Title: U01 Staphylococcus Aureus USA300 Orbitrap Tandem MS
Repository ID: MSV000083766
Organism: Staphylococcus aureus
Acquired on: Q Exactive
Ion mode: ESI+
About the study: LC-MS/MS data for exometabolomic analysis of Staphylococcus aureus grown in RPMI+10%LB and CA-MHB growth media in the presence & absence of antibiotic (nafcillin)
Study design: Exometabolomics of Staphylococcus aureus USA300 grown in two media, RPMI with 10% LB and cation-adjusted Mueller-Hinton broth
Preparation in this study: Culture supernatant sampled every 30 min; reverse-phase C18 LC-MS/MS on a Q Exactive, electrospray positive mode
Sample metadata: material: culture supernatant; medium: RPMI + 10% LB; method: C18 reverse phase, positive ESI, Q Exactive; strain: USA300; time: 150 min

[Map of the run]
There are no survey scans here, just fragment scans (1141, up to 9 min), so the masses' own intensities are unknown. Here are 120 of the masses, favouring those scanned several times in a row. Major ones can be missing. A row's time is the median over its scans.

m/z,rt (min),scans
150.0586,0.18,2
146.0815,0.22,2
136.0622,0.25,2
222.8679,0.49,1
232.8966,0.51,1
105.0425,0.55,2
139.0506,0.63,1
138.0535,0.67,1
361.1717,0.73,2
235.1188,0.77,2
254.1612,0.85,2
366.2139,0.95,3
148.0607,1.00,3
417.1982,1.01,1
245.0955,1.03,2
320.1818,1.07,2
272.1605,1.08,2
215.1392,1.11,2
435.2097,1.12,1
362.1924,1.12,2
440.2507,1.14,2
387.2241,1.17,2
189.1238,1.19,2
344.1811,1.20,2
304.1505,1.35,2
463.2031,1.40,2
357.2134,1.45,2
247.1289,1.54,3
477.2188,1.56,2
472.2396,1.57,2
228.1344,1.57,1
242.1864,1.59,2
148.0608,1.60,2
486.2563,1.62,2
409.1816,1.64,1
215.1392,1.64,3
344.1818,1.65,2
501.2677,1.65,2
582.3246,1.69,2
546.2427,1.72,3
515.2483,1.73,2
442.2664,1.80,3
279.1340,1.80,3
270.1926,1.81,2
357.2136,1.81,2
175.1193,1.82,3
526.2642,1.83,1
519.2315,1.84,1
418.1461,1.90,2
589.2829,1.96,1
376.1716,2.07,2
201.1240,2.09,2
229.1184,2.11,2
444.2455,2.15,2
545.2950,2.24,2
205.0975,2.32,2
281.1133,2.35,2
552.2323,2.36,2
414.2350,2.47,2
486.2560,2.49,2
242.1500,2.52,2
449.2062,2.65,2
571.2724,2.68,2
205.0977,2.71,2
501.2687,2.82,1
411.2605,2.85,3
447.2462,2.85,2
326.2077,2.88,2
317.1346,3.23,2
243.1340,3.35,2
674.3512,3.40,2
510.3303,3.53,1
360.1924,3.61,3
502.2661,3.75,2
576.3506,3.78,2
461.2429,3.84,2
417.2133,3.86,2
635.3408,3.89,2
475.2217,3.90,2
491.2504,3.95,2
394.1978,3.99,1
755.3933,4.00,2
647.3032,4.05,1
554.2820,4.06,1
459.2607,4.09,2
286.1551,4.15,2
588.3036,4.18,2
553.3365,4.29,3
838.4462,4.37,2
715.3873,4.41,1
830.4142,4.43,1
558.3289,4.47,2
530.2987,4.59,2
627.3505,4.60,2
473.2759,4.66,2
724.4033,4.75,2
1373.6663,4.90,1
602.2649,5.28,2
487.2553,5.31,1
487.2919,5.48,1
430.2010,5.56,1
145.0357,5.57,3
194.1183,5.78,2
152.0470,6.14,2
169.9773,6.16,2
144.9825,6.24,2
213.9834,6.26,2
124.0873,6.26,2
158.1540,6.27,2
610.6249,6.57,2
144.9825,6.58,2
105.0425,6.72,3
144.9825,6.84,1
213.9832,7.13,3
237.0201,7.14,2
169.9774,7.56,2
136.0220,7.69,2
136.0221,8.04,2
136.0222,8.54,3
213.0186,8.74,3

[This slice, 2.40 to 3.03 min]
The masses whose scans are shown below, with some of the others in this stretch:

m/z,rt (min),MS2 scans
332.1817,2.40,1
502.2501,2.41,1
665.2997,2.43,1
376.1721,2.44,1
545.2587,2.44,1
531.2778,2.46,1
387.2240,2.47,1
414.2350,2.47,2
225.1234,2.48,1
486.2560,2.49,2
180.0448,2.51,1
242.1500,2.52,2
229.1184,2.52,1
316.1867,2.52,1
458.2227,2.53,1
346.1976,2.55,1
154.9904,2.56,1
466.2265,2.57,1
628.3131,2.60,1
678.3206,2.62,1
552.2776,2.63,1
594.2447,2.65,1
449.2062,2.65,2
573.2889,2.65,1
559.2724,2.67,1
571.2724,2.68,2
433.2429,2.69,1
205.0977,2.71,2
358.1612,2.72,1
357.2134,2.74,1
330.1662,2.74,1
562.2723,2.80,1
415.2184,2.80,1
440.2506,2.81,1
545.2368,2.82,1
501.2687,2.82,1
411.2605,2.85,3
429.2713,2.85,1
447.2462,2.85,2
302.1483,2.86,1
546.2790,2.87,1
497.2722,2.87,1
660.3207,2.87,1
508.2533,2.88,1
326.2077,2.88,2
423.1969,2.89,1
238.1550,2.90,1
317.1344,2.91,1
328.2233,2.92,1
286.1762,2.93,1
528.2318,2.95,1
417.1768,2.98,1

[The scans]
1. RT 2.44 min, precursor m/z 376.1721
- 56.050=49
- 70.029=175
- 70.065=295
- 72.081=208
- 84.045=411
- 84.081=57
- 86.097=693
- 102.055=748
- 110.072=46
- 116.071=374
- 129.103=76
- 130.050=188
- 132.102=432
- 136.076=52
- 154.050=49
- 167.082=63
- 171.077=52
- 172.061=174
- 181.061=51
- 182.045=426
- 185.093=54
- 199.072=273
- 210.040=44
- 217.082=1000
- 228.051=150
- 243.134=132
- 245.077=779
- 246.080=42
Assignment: C15H26N3O8+; most likely C15H25N3O8 as [M+H]+. No structure assigned.
Ranked candidates for C15H25N3O8 [M+H]+: Asp-Glu-Ile, CCC(C)C(NC(=O)C(CCC(=O)O)NC(=O)C(N)CC(=O)O)C(=O)O 0.09 | Asp-Glu-Leu, CC(C)CC(NC(=O)C(CCC(=O)O)NC(=O)C(N)CC(=O)O)C(=O)O 0.08 | not listed 0.83
Peak assignments: 245.077 C9H13N2O6+ | 243.134 C11H19N2O4+ | 228.051 C9H10NO6+ | 217.082 C8H13N2O5+ | 199.072 C8H11N2O4+ | 185.093 C8H13N2O3+ | 182.045 C8H8NO4+ | 181.061 C8H9N2O3+ | 172.061 C7H10NO4+ | 171.077 C7H11N2O3+ | 167.082 C8H11N2O2+ | 154.050 C7H8NO3+ | 136.076 C8H10NO+ | 132.102 C6H14NO2+ | 130.050 C5H8NO3+ | 129.103 C6H13N2O+ | 116.071 C5H10NO2+ | 110.072 C5H8N3+ | 102.055 C4H8NO2+ | 86.097 C5H12N+ | 84.081 C5H10N+ | 84.045 C4H6NO+ | 72.081 C4H10N+ | 70.065 C4H8N+ | 70.029 C3H4NO+ | 56.050 C3H6N+

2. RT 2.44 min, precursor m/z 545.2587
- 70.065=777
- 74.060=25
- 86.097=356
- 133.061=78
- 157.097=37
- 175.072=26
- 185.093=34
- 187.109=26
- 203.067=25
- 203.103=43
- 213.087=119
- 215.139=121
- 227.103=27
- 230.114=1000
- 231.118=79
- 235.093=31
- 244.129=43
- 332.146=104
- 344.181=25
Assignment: C22H37N6O10+; most likely C22H36N6O10 as [M+H]+. No structure assigned.
Peak assignments: 332.146 C13H22N3O7+ | 244.129 C10H18N3O4+ | 230.114 C9H16N3O4+ | 215.139 C10H19N2O3+ | 213.087 C9H13N2O4+ | 203.103 C8H15N2O4+ | 133.061 C4H9N2O3+ | 86.097 C5H12N+ | 70.065 C4H8N+

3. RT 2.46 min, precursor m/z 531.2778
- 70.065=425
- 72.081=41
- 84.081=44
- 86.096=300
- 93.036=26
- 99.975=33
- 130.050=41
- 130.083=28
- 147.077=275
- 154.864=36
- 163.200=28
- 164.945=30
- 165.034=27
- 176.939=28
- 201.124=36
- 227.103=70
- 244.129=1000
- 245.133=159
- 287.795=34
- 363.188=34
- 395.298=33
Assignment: Ion formula probably C22H39N6O9+. This spectrum alone may not be enough to confirm it.
Peak assignments: 244.129 C10H18N3O4+ | 227.103 C10H15N2O4+ | 147.077 C5H11N2O3+ | 130.050 C5H8NO3+ | 86.096 C5H12N+ | 84.081 C5H10N+ | 72.081 C4H10N+ | 70.065 C4H8N+

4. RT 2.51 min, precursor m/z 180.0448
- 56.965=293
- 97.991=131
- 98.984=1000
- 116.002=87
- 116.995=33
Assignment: Likely calcium adduct ion: CaC6H10N3O+.

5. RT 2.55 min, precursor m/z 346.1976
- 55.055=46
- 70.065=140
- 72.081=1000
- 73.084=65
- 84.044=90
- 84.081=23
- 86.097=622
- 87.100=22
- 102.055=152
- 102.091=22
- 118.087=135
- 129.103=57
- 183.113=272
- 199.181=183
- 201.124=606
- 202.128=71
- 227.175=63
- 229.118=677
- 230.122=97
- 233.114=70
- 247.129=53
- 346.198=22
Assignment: C15H28N3O6+; most likely C15H27N3O6 as [M+H]+. No structure assigned.
Ranked candidates for C15H27N3O6 [M+H]+: Val-Glu-Val, CC(C)C(N)C(=O)NC(CCC(=O)O)C(=O)NC(C(=O)O)C(C)C 0.28 | Glu-Val-Val, CC(C)C(NC(=O)C(NC(=O)C(N)CCC(=O)O)C(C)C)C(=O)O 0.10 | not listed 0.62
Peak assignments: 346.198 C15H28N3O6+ (precursor) | 247.129 C10H19N2O5+ loss of C5H9NO | 233.114 C9H17N2O5+ | 229.118 C10H17N2O4+ | 227.175 C12H23N2O2+ | 201.124 C9H17N2O3+ | 199.181 C11H23N2O+ | 183.113 C9H15N2O2+ | 129.103 C6H13N2O+ | 118.087 C5H12NO2+ | 102.055 C4H8NO2+ | 86.097 C5H12N+ | 84.044 C4H6NO+ | 72.081 C4H10N+ | 70.065 C4H8N+ | 55.055 C4H7+

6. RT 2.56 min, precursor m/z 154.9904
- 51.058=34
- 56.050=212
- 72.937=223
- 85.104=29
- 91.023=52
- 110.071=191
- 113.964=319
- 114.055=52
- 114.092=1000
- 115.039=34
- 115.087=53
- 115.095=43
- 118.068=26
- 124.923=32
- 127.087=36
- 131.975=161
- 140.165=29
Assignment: Likely iron adduct ion: FeC4H7N2O+. A better scan would help confirm this.

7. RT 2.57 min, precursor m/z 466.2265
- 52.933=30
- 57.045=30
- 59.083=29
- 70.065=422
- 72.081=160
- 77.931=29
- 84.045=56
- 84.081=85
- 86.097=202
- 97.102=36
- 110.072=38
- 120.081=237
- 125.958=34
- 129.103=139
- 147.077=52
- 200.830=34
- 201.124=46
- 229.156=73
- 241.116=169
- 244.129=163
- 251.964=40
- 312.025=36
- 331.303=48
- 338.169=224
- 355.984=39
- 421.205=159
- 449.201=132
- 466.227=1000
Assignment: Ion formula probably C19H33N5NaO7+. A better scan would help confirm this.
Peak assignments: 466.227 C19H33N5NaO7+ (precursor) | 449.201 C19H30N4NaO7+ loss of NH3 | 244.129 C10H18N3O4+ | 241.116 C9H18N2NaO4+ | 229.156 C11H21N2O3+ | 201.124 C9H17N2O3+ | 147.077 C5H11N2O3+ | 129.103 C6H13N2O+ | 120.081 C8H10N+ | 110.072 C5H8N3+ | 97.102 C7H13+ | 86.097 C5H12N+ | 84.081 C5H10N+ | 84.045 C4H6NO+ | 72.081 C4H10N+ | 70.065 C4H8N+ | 57.045 C2H5N2+

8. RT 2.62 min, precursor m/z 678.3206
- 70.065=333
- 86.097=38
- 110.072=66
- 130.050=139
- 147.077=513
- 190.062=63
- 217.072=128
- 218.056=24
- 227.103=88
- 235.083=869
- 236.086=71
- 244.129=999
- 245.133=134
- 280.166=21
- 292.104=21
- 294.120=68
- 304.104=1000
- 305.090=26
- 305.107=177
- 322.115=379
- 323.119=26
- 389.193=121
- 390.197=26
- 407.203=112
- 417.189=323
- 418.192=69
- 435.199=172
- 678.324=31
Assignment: Ion formula probably C29H44N9O10+.
Peak assignments: 678.324 C29H44N9O10+ (precursor) | 244.129 C10H18N3O4+ | 235.083 C10H11N4O3+ | 227.103 C10H15N2O4+ | 217.072 C10H9N4O2+ | 190.062 C9H8N3O2+ | 147.077 C5H11N2O3+ | 130.050 C5H8NO3+ | 110.072 C5H8N3+ | 70.065 C4H8N+

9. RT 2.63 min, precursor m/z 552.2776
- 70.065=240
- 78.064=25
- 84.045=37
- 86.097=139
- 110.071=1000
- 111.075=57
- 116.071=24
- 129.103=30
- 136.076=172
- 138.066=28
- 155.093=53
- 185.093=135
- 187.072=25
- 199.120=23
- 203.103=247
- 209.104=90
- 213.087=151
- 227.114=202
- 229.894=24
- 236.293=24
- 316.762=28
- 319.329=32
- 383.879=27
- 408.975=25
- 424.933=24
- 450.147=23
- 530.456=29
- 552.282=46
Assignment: Ion formula probably C24H38N7O8+. Class: Polypeptides. A better scan would help confirm this.
Peak assignments: 552.282 C24H38N7O8+ (precursor) | 227.114 C9H15N4O3+ | 213.087 C9H13N2O4+ | 209.104 C9H13N4O2+ | 185.093 C8H13N2O3+ | 155.093 C6H11N4O+ | 136.076 C8H10NO+ | 110.071 C5H8N3+ | 86.097 C5H12N+ | 70.065 C4H8N+

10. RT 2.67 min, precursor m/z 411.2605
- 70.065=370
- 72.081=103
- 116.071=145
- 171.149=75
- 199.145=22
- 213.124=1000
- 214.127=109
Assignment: Likely CC(C)C(N)C(=O)NC(C(=O)N1CCCC1C(=O)N1CCCC1C(=O)O)C(C)C or a close isomer (C20H34N4O5, [M+H]+).
Peak assignments: 213.124 C10H17N2O3+ | 171.149 C9H19N2O+ | 116.071 C5H10NO2+ | 72.081 C4H10N+ | 70.065 C4H8N+

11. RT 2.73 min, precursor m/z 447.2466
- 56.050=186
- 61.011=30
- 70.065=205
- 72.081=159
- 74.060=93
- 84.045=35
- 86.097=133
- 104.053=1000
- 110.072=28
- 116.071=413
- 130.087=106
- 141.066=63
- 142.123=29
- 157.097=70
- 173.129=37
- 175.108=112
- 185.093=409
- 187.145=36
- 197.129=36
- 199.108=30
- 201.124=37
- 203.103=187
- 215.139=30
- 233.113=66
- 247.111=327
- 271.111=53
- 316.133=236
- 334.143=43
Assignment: By mass alone: 157.097 C7H13N2O2+, 141.066 C6H9N2O2+, 130.087 C6H12NO2+, 116.071 C5H10NO2+, 86.097 C5H12N+, 74.060 C3H8NO+, 72.081 C4H10N+, 70.065 C4H8N+, 56.050 C3H6N+. Formula: undetermined. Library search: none.

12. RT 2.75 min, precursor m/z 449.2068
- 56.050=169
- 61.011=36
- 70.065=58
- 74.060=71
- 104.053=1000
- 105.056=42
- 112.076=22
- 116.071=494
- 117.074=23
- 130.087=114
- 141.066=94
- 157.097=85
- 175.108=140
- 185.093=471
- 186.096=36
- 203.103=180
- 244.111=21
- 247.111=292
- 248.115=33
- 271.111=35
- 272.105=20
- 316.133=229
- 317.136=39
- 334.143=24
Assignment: [M+H]+ of C18H32N4O7S; a weak lead is CSCCC(NC(=O)C(NC(=O)C(N)C(C)O)C(C)O)C(=O)N1CCCC1C(=O)O or something close to it.
Peak assignments: 316.133 C13H22N3O4S+ | 247.111 C10H19N2O3S+ | 203.103 C8H15N2O4+ | 185.093 C8H13N2O3+ | 175.108 C7H15N2O3+ | 157.097 C7H13N2O2+ | 141.066 C6H9N2O2+ | 130.087 C6H12NO2+ | 116.071 C5H10NO2+ | 104.053 C4H10NS+ | 74.060 C3H8NO+ | 70.065 C4H8N+ | 56.050 C3H6N+

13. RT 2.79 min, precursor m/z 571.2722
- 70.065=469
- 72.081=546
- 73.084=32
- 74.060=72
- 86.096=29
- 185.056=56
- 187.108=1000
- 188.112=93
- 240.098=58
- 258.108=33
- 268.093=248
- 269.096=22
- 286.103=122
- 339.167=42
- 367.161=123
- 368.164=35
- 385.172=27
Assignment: Ion formula probably C24H39N6O10+.
Peak assignments: 286.103 C11H16N3O6+ | 268.093 C11H14N3O5+ | 240.098 C10H14N3O4+ | 187.108 C8H15N2O3+ | 185.056 C7H9N2O4+ | 74.060 C3H8NO+ | 72.081 C4H10N+ | 70.065 C4H8N+

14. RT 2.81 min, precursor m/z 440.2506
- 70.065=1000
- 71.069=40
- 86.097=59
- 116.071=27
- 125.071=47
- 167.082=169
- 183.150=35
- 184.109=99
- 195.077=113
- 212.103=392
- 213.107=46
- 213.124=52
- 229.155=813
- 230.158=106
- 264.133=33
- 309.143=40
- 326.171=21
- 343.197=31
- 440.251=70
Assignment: C20H34N5O6+; most likely C20H33N5O6 as [M+H]+. No structure assigned. A better scan would help confirm this.
Ranked candidates for C20H33N5O6 [M+H]+: CCC(C)C(N)C(=O)N1CCCC1C(=O)NC(CC(N)=O)C(=O)N1CCCC1C(=O)O (in silico) 0.12 | not listed 0.88
Peak assignments: 440.251 C20H34N5O6+ (precursor) | 229.155 C11H21N2O3+ | 213.124 C10H17N2O3+ | 212.103 C9H14N3O3+ | 195.077 C9H11N2O3+ | 184.109 C8H14N3O2+ | 167.082 C8H11N2O2+ | 125.071 C6H9N2O+ | 86.097 C5H12N+ | 70.065 C4H8N+

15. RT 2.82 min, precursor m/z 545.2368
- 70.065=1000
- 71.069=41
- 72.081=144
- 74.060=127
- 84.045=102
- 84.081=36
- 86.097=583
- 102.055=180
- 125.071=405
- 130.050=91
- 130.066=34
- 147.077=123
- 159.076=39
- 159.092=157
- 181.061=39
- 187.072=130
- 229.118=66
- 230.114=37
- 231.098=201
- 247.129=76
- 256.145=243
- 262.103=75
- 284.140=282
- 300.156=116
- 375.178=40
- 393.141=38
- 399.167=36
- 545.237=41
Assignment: C25H33N6O8+; most likely C25H32N6O8 as [M+H]+. No structure assigned. A better scan would help confirm this.
Ranked candidates for C25H32N6O8 [M+H]+: NC(=O)CCC(NC(=O)C(CC(=O)O)NC(=O)C(Cc1c[nH]c2ccccc12)NC(=O)C1CCCN1)C(=O)O (in silico) 0.17 | not listed 0.83
Peak assignments: 545.237 C25H33N6O8+ (precursor) | 300.156 C13H22N3O5+ | 284.140 C16H18N3O2+ | 262.103 C9H16N3O6+ | 256.145 C15H18N3O+ | 247.129 C10H19N2O5+ | 231.098 C9H15N2O5+ | 229.118 C10H17N2O4+ | 187.072 C7H11N2O4+ | 159.092 C10H11N2+ | 147.077 C5H11N2O3+ | 130.050 C5H8NO3+ | 125.071 C6H9N2O+ | 102.055 C4H8NO2+ | 86.097 C5H12N+ | 84.045 C4H6NO+ | 74.060 C3H8NO+ | 72.081 C4H10N+ | 70.065 C4H8N+

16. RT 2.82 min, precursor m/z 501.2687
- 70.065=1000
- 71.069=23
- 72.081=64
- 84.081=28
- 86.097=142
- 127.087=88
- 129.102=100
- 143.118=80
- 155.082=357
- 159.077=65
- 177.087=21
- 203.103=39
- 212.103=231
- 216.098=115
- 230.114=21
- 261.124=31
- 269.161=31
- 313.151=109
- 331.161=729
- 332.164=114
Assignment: C21H37N6O8+; most likely C21H36N6O8 as [M+H]+. No structure assigned.
Peak assignments: 331.161 C13H23N4O6+ | 313.151 C13H21N4O5+ | 216.098 C8H14N3O4+ | 212.103 C9H14N3O3+ | 159.077 C6H11N2O3+ | 155.082 C7H11N2O2+ | 143.118 C7H15N2O+ | 129.102 C6H13N2O+ | 127.087 C6H11N2O+ | 86.097 C5H12N+ | 72.081 C4H10N+ | 70.065 C4H8N+

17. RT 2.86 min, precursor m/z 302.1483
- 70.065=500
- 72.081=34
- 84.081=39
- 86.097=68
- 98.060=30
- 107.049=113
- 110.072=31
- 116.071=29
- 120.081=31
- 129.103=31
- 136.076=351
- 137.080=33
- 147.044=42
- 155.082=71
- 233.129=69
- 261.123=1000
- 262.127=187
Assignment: By mass alone: 155.082 C7H11N2O2+, 136.076 C8H10NO+, 107.049 C7H7O+, 86.097 C5H12N+, 70.065 C4H8N+. Formula: undetermined. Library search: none.

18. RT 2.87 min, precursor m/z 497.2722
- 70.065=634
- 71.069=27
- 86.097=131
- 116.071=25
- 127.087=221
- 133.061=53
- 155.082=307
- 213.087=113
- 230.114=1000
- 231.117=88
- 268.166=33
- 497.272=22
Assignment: [M+H]+ of C22H36N6O7; a weak lead is CCC(C)C(NC(=O)C1CCCN1C(=O)CN)C(=O)N1CCCC1C(=O)NC(CC(N)=O)C(=O)O or something close to it.
Ranked candidates for C22H36N6O7 [M+H]+: CCC(C)C(NC(=O)C1CCCN1C(=O)CN)C(=O)N1CCCC1C(=O)NC(CC(N)=O)C(=O)O 0.20 | CC(C)CC(NC(=O)C1CCCN1C(=O)CN)C(=O)N1CCCC1C(=O)NC(CC(N)=O)C(=O)O (in silico) 0.06 | not listed 0.74
Peak assignments: 497.272 C22H37N6O7+ (precursor) | 230.114 C9H16N3O4+ | 213.087 C9H13N2O4+ | 155.082 C7H11N2O2+ | 133.061 C4H9N2O3+ | 127.087 C6H11N2O+ | 86.097 C5H12N+ | 70.065 C4H8N+

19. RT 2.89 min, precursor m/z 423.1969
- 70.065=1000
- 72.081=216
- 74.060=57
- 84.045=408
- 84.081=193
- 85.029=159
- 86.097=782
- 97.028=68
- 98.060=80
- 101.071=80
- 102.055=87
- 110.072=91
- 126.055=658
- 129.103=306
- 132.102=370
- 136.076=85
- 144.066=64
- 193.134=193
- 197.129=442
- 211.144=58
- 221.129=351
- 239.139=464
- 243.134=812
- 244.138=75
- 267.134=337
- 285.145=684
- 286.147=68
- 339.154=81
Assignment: C17H31N2O10+; most likely C17H30N2O10 as [M+H]+. No structure assigned.
Peak assignments: 285.145 C13H21N2O5+ | 243.134 C11H19N2O4+ | 239.139 C12H19N2O3+ | 221.129 C12H17N2O2+ | 211.144 C11H19N2O2+ | 197.129 C10H17N2O2+ | 193.134 C11H17N2O+ | 144.066 C6H10NO3+ | 136.076 C8H10NO+ | 132.102 C6H14NO2+ | 129.103 C6H13N2O+ | 126.055 C6H8NO2+ | 102.055 C4H8NO2+ | 101.071 C4H9N2O+ | 98.060 C5H8NO+ | 97.028 C5H5O2+ | 86.097 C5H12N+ | 85.029 C4H5O2+ | 84.081 C5H10N+ | 84.045 C4H6NO+ | 74.060 C3H8NO+ | 72.081 C4H10N+ | 70.065 C4H8N+

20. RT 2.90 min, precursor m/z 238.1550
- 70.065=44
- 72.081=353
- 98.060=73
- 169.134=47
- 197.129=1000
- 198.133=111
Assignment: Ion formula probably C12H20N3O2+.
Peak assignments: 197.129 C10H17N2O2+ loss of C2H3N | 169.134 C9H17N2O+ loss of C3H3NO | 98.060 C5H8NO+ | 72.081 C4H10N+ | 70.065 C4H8N+

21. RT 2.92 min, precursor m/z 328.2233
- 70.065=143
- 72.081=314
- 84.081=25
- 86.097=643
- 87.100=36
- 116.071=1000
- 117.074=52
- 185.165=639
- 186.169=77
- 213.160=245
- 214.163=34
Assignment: C16H30N3O4+; most likely C16H29N3O4 as [M+H]+. No structure assigned.
Ranked candidates for C16H29N3O4 [M+H]+: Ile-Val-Pro, CCC(C)C(N)C(=O)NC(C(=O)N1CCCC1C(=O)O)C(C)C 0.10 | Val-Ile-Pro, CCC(C)C(NC(=O)C(N)C(C)C)C(=O)N1CCCC1C(=O)O 0.08 | Leu-Val-Pro, CC(C)CC(N)C(=O)NC(C(=O)N1CCCC1C(=O)O)C(C)C 0.06 | Val-Leu-Pro, CC(C)CC(NC(=O)C(N)C(C)C)C(=O)N1CCCC1C(=O)O 0.04 | not listed 0.72
Peak assignments: 213.160 C11H21N2O2+ | 185.165 C10H21N2O+ | 116.071 C5H10NO2+ | 86.097 C5H12N+ | 72.081 C4H10N+ | 70.065 C4H8N+

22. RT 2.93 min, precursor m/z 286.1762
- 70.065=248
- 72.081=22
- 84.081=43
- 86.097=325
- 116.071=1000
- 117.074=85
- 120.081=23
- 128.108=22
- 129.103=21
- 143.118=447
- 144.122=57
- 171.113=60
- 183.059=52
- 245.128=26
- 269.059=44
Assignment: [M+H]+ of C13H23N3O4; a weak lead is Ala-Val-Pro, CC(N)C(=O)NC(C(=O)N1CCCC1C(=O)O)C(C)C or something close to it.
Peak assignments: 171.113 C8H15N2O2+ | 143.118 C7H15N2O+ | 116.071 C5H10NO2+ | 86.097 C5H12N+ | 84.081 C5H10N+ | 70.065 C4H8N+

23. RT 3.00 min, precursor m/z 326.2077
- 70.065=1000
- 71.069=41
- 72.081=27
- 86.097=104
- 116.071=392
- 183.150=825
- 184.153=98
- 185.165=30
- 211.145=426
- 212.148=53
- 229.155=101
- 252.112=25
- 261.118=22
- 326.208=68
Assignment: C16H28N3O4+; most likely C16H27N3O4 as [M+H]+. No structure assigned.
Ranked candidates for C16H27N3O4 [M+H]+: Pro-Leu-Pro, CC(C)CC(NC(=O)C1CCCN1)C(=O)N1CCCC1C(=O)O 0.21 | Pro-Ile-Pro, CCC(C)C(NC(=O)C1CCCN1)C(=O)N1CCCC1C(=O)O 0.18 | not listed 0.61
Peak assignments: 326.208 C16H28N3O4+ (precursor) | 229.155 C11H21N2O3+ loss of C5H7NO | 211.145 C11H19N2O2+ | 183.150 C10H19N2O+ | 116.071 C5H10NO2+ | 86.097 C5H12N+ | 70.065 C4H8N+

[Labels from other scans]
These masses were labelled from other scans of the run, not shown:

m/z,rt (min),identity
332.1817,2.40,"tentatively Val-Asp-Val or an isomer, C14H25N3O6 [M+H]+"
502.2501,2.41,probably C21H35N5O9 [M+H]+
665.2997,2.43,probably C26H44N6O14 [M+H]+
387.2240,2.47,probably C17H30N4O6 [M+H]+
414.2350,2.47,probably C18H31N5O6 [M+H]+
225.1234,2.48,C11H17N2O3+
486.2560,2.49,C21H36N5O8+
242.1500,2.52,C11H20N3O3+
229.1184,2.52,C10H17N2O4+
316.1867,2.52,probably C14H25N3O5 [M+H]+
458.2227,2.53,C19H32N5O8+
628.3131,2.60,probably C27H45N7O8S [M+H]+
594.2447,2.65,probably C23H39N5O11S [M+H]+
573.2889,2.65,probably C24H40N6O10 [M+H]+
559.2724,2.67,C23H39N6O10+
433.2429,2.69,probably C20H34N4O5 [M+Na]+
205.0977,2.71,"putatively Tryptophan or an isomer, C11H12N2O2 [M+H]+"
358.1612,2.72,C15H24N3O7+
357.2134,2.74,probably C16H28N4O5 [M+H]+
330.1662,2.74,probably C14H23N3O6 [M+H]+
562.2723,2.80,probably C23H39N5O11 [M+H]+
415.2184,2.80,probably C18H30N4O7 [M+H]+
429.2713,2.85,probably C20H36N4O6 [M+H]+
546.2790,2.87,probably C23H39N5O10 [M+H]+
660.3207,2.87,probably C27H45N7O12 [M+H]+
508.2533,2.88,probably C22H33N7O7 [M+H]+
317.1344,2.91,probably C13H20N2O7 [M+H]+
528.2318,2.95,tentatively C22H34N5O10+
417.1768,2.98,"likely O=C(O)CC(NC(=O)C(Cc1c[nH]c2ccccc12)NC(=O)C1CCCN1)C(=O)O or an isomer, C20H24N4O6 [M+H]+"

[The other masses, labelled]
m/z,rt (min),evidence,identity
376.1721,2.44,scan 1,probably C15H25N3O8 [M+H]+
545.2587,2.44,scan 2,probably C22H36N6O10 [M+H]+
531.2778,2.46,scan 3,tentatively C22H39N6O9+
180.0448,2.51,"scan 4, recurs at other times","probably a calcium adduct ion (perhaps background, or a peak's tail)"
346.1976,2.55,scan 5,probably C15H27N3O6 [M+H]+
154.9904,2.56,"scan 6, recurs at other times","probably an iron adduct ion (perhaps background, or a peak's tail)"
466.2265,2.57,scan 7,tentatively C19H33N5NaO7+
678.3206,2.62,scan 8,tentatively C29H44N9O10+
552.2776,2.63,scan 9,tentatively C24H38N7O8+
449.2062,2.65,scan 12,"tentatively CSCCC(NC(=O)C(NC(=O)C(N)C(C)O)C(C)O)C(=O)N1CCCC1C(=O)O or an isomer, C18H32N4O7S [M+H]+"
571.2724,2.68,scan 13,tentatively C24H39N6O10+
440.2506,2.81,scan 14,probably C20H33N5O6 [M+H]+
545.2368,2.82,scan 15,probably C25H32N6O8 [M+H]+
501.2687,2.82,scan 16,probably C21H36N6O8 [M+H]+
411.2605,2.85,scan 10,"likely CC(C)C(N)C(=O)NC(C(=O)N1CCCC1C(=O)N1CCCC1C(=O)O)C(C)C or an isomer, C20H34N4O5 [M+H]+"
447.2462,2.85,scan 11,unassigned
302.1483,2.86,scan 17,unassigned
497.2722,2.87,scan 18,"tentatively CCC(C)C(NC(=O)C1CCCN1C(=O)CN)C(=O)N1CCCC1C(=O)NC(CC(N)=O)C(=O)O or an isomer, C22H36N6O7 [M+H]+"
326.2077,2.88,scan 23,probably C16H27N3O4 [M+H]+
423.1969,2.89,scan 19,probably C17H30N2O10 [M+H]+
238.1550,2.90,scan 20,tentatively C12H20N3O2+
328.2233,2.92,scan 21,probably C16H29N3O4 [M+H]+
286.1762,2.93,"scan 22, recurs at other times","tentatively Ala-Val-Pro or an isomer, C13H23N3O4 [M+H]+ (perhaps background, or a peak's tail)"